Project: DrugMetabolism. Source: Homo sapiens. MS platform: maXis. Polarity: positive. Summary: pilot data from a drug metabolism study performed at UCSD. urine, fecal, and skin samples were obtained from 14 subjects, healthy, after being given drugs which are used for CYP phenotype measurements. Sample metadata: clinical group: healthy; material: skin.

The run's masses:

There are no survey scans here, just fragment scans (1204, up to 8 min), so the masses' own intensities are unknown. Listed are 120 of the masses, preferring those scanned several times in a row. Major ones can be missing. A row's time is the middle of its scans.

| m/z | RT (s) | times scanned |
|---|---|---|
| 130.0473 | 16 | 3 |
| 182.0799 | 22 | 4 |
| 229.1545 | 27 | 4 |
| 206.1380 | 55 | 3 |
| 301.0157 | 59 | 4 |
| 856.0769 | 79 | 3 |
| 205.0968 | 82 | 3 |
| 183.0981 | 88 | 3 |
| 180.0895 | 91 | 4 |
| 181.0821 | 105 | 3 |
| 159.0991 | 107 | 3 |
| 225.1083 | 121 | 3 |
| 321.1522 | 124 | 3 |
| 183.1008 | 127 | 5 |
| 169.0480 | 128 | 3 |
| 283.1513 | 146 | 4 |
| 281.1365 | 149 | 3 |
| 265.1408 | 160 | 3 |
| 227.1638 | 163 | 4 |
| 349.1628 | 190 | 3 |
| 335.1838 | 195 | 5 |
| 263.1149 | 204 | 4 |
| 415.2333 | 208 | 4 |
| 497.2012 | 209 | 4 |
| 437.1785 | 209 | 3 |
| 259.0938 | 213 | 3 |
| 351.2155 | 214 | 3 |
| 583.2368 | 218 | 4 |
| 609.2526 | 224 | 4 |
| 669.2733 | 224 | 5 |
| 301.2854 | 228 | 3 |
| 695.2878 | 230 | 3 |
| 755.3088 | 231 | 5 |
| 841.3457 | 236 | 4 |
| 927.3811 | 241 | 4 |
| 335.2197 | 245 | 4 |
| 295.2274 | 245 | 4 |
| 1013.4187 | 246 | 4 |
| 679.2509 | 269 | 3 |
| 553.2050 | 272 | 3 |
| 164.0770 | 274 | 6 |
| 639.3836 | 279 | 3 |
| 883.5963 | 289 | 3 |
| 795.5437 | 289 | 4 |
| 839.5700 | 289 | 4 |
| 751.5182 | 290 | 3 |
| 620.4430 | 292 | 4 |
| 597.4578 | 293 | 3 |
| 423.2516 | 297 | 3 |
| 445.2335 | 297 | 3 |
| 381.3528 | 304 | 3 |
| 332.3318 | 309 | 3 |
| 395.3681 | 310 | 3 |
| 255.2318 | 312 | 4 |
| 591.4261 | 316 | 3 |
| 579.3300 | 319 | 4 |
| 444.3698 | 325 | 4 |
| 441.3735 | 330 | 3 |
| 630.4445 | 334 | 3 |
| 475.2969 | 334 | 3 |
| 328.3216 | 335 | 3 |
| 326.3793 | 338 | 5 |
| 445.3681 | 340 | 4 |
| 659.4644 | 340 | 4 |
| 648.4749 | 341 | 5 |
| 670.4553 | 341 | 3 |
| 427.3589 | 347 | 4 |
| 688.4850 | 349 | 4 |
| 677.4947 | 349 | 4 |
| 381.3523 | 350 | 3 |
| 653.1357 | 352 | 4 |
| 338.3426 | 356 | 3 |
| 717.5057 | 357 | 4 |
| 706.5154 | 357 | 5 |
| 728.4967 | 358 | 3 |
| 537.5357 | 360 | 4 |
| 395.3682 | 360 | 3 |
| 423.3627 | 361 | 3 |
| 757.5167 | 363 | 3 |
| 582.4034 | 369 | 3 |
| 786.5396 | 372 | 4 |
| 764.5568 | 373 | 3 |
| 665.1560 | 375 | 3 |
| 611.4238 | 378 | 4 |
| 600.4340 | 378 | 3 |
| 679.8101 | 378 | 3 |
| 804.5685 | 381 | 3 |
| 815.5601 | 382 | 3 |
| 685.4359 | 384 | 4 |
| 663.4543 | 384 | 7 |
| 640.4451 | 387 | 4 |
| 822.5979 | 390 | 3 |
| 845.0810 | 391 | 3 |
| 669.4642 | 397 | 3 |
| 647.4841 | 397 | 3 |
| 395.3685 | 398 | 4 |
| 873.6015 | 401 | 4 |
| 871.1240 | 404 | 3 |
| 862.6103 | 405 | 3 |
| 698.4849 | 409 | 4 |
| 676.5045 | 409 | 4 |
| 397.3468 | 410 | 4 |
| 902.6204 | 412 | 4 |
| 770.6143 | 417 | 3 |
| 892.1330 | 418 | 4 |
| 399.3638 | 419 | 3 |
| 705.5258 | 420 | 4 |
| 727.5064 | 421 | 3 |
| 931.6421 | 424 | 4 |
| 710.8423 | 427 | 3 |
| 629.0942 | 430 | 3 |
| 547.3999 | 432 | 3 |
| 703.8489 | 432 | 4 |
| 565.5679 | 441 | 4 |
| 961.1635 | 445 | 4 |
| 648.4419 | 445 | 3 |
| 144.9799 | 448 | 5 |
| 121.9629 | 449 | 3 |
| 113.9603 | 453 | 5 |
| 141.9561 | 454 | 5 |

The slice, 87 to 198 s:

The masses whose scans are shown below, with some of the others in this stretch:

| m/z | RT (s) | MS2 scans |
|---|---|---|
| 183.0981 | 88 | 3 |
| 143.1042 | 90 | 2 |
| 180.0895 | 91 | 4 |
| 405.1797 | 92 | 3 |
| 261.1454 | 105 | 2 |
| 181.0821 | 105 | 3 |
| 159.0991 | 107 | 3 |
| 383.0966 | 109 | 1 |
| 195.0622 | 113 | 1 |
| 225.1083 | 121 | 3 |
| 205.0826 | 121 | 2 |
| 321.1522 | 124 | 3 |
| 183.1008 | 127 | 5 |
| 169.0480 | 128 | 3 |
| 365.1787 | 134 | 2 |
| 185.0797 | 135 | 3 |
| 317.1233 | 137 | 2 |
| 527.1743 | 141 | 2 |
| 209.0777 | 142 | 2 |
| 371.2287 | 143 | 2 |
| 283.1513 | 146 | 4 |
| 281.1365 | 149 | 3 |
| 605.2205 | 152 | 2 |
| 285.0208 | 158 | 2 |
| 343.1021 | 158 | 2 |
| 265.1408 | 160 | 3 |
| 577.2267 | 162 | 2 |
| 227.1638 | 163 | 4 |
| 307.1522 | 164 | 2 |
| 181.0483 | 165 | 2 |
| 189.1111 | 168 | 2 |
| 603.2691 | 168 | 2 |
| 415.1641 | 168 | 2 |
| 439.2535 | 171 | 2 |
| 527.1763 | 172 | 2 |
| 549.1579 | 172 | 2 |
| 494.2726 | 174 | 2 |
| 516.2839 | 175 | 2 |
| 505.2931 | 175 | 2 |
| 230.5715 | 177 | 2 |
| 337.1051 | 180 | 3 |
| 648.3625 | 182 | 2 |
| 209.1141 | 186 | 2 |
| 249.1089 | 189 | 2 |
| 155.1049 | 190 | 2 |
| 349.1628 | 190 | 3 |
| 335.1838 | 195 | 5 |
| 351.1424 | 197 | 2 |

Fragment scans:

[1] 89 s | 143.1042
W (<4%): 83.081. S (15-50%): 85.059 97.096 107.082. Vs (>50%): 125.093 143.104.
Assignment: Mass differences fit H2O to 125.093, 2 H2O to 107.082. Tentative composition C6H16NaO2+. This ion alone may not settle the call.

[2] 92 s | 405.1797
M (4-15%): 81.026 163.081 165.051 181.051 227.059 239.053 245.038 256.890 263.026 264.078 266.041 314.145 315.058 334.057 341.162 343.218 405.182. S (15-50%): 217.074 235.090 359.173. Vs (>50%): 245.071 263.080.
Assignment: Mass differences fit CH2O2 to 359.173. Tentative composition C24H25N2O4+. This scan alone may not settle the call.

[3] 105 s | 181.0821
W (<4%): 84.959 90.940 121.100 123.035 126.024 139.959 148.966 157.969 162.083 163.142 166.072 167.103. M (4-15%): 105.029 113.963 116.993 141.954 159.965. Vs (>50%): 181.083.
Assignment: Reads as inorganic or metal-containing ion. This scan alone may not settle the call.

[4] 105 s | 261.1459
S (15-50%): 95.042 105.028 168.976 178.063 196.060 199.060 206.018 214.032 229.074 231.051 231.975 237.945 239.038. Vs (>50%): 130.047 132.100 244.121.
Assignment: Ion formula C11H21N2O5+; adduct and structure open. This scan alone may not settle the call.

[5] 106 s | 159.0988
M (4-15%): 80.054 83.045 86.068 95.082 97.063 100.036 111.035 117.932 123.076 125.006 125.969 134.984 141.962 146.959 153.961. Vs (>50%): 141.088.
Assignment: Mass differences fit H2O to 141.088. Tentative composition C6H16NaO3+. This ion alone may not settle the call.

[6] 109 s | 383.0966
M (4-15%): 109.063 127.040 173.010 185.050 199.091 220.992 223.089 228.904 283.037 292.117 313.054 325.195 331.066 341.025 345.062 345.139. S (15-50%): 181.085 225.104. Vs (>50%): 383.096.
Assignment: Tentative composition C15H20NaO10+. This scan alone may not settle the call.

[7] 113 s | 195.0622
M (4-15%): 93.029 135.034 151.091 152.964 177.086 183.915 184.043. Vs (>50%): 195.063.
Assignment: Tentative composition C8H12NaO4+. This scan alone may not settle the call.

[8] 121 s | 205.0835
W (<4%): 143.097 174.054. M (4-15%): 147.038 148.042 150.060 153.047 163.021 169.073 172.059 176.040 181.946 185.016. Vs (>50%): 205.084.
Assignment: Tentative composition C10H14NaO3+. This scan alone may not settle the call.

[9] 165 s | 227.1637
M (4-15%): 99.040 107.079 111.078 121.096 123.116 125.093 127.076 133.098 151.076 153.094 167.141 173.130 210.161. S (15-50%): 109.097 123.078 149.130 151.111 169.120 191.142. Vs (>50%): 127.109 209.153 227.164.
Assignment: Mass differences fit H2O to 209.153, 2 H2O to 191.142, 3 H2O to 173.130, C2H4O2 to 167.141. C13H23O3+; most likely C13H22O3 as [M+H]+. No structure assigned. This scan alone may not settle the call.

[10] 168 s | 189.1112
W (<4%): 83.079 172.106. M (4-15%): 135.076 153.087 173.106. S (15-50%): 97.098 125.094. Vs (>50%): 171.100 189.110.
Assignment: Mass differences fit H2O to 171.100, CH2O2 + H2O to 125.094. Tentatively Azelaic acid, O=C(O)CCCCCCCC(=O)O (C9H16O4, [M+H]+). Class: Fatty Acyls. This scan alone may not settle the call.
Chance of each structure for C9H16O4 [M+H]+: Azelaic acid, O=C(O)CCCCCCCC(=O)O (0.64); not listed (0.36)

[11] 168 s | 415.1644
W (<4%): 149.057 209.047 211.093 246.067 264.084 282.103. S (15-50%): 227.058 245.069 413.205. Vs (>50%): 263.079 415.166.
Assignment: Ranked ion formulas (unconfirmed): C17H27N4O6S+ 0.13. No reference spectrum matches.

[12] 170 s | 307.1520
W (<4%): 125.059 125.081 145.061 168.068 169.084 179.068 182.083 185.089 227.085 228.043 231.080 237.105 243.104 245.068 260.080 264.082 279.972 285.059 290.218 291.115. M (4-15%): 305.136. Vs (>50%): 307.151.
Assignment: Tentative composition C15H24NaO5+. This scan alone may not settle the call.

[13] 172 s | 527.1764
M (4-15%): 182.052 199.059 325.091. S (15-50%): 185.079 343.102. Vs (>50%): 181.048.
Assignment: Fragment formulas: 185.079 C9H13O4+, 181.048 C9H9O4+. [M+H]+ of C24H30O13; a weak lead is COc1cc(C(=O)OCC2OC(Oc3cc(OC)c(OC)c(OC)c3)C(O)C(O)C2O)cc(OC)c1O or something close to it. Class: Tannins.
Chance of each structure for C24H30O13 [M+H]+: COc1cc(C(=O)OCC2OC(Oc3cc(OC)c(OC)c(OC)c3)C(O)C(O)C2O)cc(OC)c1O (0.12); COc1cc(OC)c(OC2OC(COC(=O)c3cc(OC)c(O)c(OC)c3)C(O)C(O)C2O)c(OC)c1 (in silico) (0.04); not listed (0.84)

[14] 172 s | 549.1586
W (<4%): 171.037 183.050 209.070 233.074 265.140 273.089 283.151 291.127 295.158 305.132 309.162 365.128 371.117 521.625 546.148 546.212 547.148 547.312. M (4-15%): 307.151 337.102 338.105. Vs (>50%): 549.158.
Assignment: Appears at about the same time as scan 13, and the two masses fit one molecule, C24H30O13, as [M+H]+ there and [M+Na]+ here. The ion is then C24H30NaO13+.

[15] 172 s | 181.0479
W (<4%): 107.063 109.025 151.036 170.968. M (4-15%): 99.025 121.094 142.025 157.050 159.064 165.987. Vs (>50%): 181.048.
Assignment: Mass differences fit CH2O to 151.036. Tentative composition C9H9O4+. Possibly formed in the source.

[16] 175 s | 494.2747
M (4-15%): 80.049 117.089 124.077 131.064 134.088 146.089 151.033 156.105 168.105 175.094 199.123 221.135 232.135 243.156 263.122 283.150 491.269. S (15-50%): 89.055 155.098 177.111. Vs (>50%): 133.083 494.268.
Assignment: Tentative composition C26H40NO8+. This ion alone may not settle the call.

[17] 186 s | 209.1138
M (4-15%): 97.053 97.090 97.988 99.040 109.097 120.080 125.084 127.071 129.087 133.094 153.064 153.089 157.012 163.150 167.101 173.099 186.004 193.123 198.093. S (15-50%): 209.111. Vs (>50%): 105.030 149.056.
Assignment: Tentative composition C10H18NaO3+. This scan alone may not settle the call.
Chance of each structure for C10H18O3 [M+Na]+: Cyclobutyrol, CCC(C(=O)O)C1(O)CCCCC1 (0.07); 2-propoxycyclohexane-1-carboxylic acid, CCCOC1CCCCC1C(=O)O (0.03); not listed (0.90)

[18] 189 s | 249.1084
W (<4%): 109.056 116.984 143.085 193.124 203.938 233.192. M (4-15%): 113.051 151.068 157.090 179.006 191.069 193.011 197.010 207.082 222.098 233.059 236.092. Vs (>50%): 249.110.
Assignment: Tentative composition C12H18NaO4+. This ion alone may not settle the call.

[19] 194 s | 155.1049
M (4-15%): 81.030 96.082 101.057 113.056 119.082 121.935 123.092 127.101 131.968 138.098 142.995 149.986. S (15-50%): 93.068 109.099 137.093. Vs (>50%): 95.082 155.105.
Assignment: Mass differences fit H2O to 137.093, 2 H2O to 119.082, CH2O2 to 109.099. Ion formula C9H15O2+; adduct and structure open. This scan alone may not settle the call.

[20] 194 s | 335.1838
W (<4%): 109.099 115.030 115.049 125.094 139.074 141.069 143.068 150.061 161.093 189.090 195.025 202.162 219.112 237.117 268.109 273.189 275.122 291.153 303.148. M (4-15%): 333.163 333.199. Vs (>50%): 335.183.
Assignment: Tentative composition C17H28NaO5+. This ion alone may not settle the call.

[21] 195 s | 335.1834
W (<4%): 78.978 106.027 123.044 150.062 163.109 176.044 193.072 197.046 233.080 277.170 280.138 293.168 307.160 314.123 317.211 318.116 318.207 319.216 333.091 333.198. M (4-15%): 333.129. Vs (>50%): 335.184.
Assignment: Tentative composition C17H28NaO5+. This ion alone may not settle the call.

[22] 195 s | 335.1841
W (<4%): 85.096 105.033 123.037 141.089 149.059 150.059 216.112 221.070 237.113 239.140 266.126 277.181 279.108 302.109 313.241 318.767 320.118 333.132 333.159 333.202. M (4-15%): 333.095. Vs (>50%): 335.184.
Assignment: Tentative composition C17H28NaO5+. This ion alone may not settle the call.

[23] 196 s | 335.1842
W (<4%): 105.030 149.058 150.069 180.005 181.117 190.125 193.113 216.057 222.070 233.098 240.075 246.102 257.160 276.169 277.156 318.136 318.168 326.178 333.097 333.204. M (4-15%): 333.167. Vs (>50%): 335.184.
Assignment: Tentative composition C17H28NaO5+. This ion alone may not settle the call.

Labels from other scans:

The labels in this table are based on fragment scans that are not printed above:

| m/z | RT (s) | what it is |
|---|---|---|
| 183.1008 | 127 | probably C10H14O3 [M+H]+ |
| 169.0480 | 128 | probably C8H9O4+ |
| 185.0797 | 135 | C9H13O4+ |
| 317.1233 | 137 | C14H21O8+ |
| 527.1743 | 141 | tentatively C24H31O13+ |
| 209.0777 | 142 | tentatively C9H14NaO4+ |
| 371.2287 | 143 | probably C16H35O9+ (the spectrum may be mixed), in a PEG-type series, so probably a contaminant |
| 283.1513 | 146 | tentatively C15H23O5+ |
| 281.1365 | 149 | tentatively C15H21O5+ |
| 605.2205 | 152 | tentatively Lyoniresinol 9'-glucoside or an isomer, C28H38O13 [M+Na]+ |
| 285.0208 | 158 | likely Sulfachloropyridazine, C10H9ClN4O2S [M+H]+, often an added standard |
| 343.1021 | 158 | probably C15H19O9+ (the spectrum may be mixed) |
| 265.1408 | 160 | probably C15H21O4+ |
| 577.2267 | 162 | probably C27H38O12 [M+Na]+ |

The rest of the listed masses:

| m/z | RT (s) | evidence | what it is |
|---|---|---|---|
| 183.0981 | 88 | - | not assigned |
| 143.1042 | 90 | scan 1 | tentatively C6H16NaO2+ |
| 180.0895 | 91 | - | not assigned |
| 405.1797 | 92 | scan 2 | tentatively C24H25N2O4+ |
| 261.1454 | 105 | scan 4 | probably C11H21N2O5+ |
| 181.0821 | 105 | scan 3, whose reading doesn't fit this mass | not assigned |
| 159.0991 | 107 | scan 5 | tentatively C6H16NaO3+ |
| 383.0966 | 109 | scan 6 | tentatively C15H20NaO10+ |
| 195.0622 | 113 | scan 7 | tentatively C8H12NaO4+ |
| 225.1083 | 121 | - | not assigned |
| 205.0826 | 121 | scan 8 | tentatively C10H14NaO3+ |
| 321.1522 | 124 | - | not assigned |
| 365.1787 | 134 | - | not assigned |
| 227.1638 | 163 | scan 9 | probably C13H22O3 [M+H]+ |
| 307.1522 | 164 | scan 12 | tentatively C15H24NaO5+ |
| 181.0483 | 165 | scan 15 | tentatively C9H9O4+ |
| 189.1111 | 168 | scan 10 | tentatively Azelaic acid, C9H16O4 [M+H]+ |
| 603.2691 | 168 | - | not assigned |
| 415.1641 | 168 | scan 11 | not assigned |
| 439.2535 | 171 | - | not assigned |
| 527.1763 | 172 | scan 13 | tentatively COc1cc(C(=O)OCC2OC(Oc3cc(OC)c(OC)c(OC)c3)C(O)C(O)C2O)cc(OC)c1O or an isomer, C24H30O13 [M+H]+ |
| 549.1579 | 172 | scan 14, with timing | probably [M+Na]+ of the molecule that gives 527.1763 (C24H30O13) |
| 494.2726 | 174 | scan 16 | tentatively C26H40NO8+ |
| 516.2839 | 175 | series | probably an ethoxylated polymer, in a series 44.026 Da apart in neutral mass |
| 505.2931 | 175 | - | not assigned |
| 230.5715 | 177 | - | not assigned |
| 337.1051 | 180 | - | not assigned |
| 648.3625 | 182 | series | probably an ethoxylated polymer, in a series 44.026 Da apart in neutral mass |
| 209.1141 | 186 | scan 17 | tentatively C10H18NaO3+ |
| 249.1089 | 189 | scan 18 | tentatively C12H18NaO4+ |
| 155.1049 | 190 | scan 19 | probably C9H15O2+ |
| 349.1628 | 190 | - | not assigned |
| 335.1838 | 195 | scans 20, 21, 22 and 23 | tentatively C17H28NaO5+ |
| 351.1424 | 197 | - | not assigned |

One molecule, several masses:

- At 172 s, 2 masses probably come from one molecule, tentatively COc1cc(C(=O)OCC2OC(Oc3cc(OC)c(OC)c(OC)c3)C(O)C(O)C2O)cc(OC)c1O or an isomer (C24H30O13): 527.1763 [M+H]+ and 549.1579 [M+Na]+.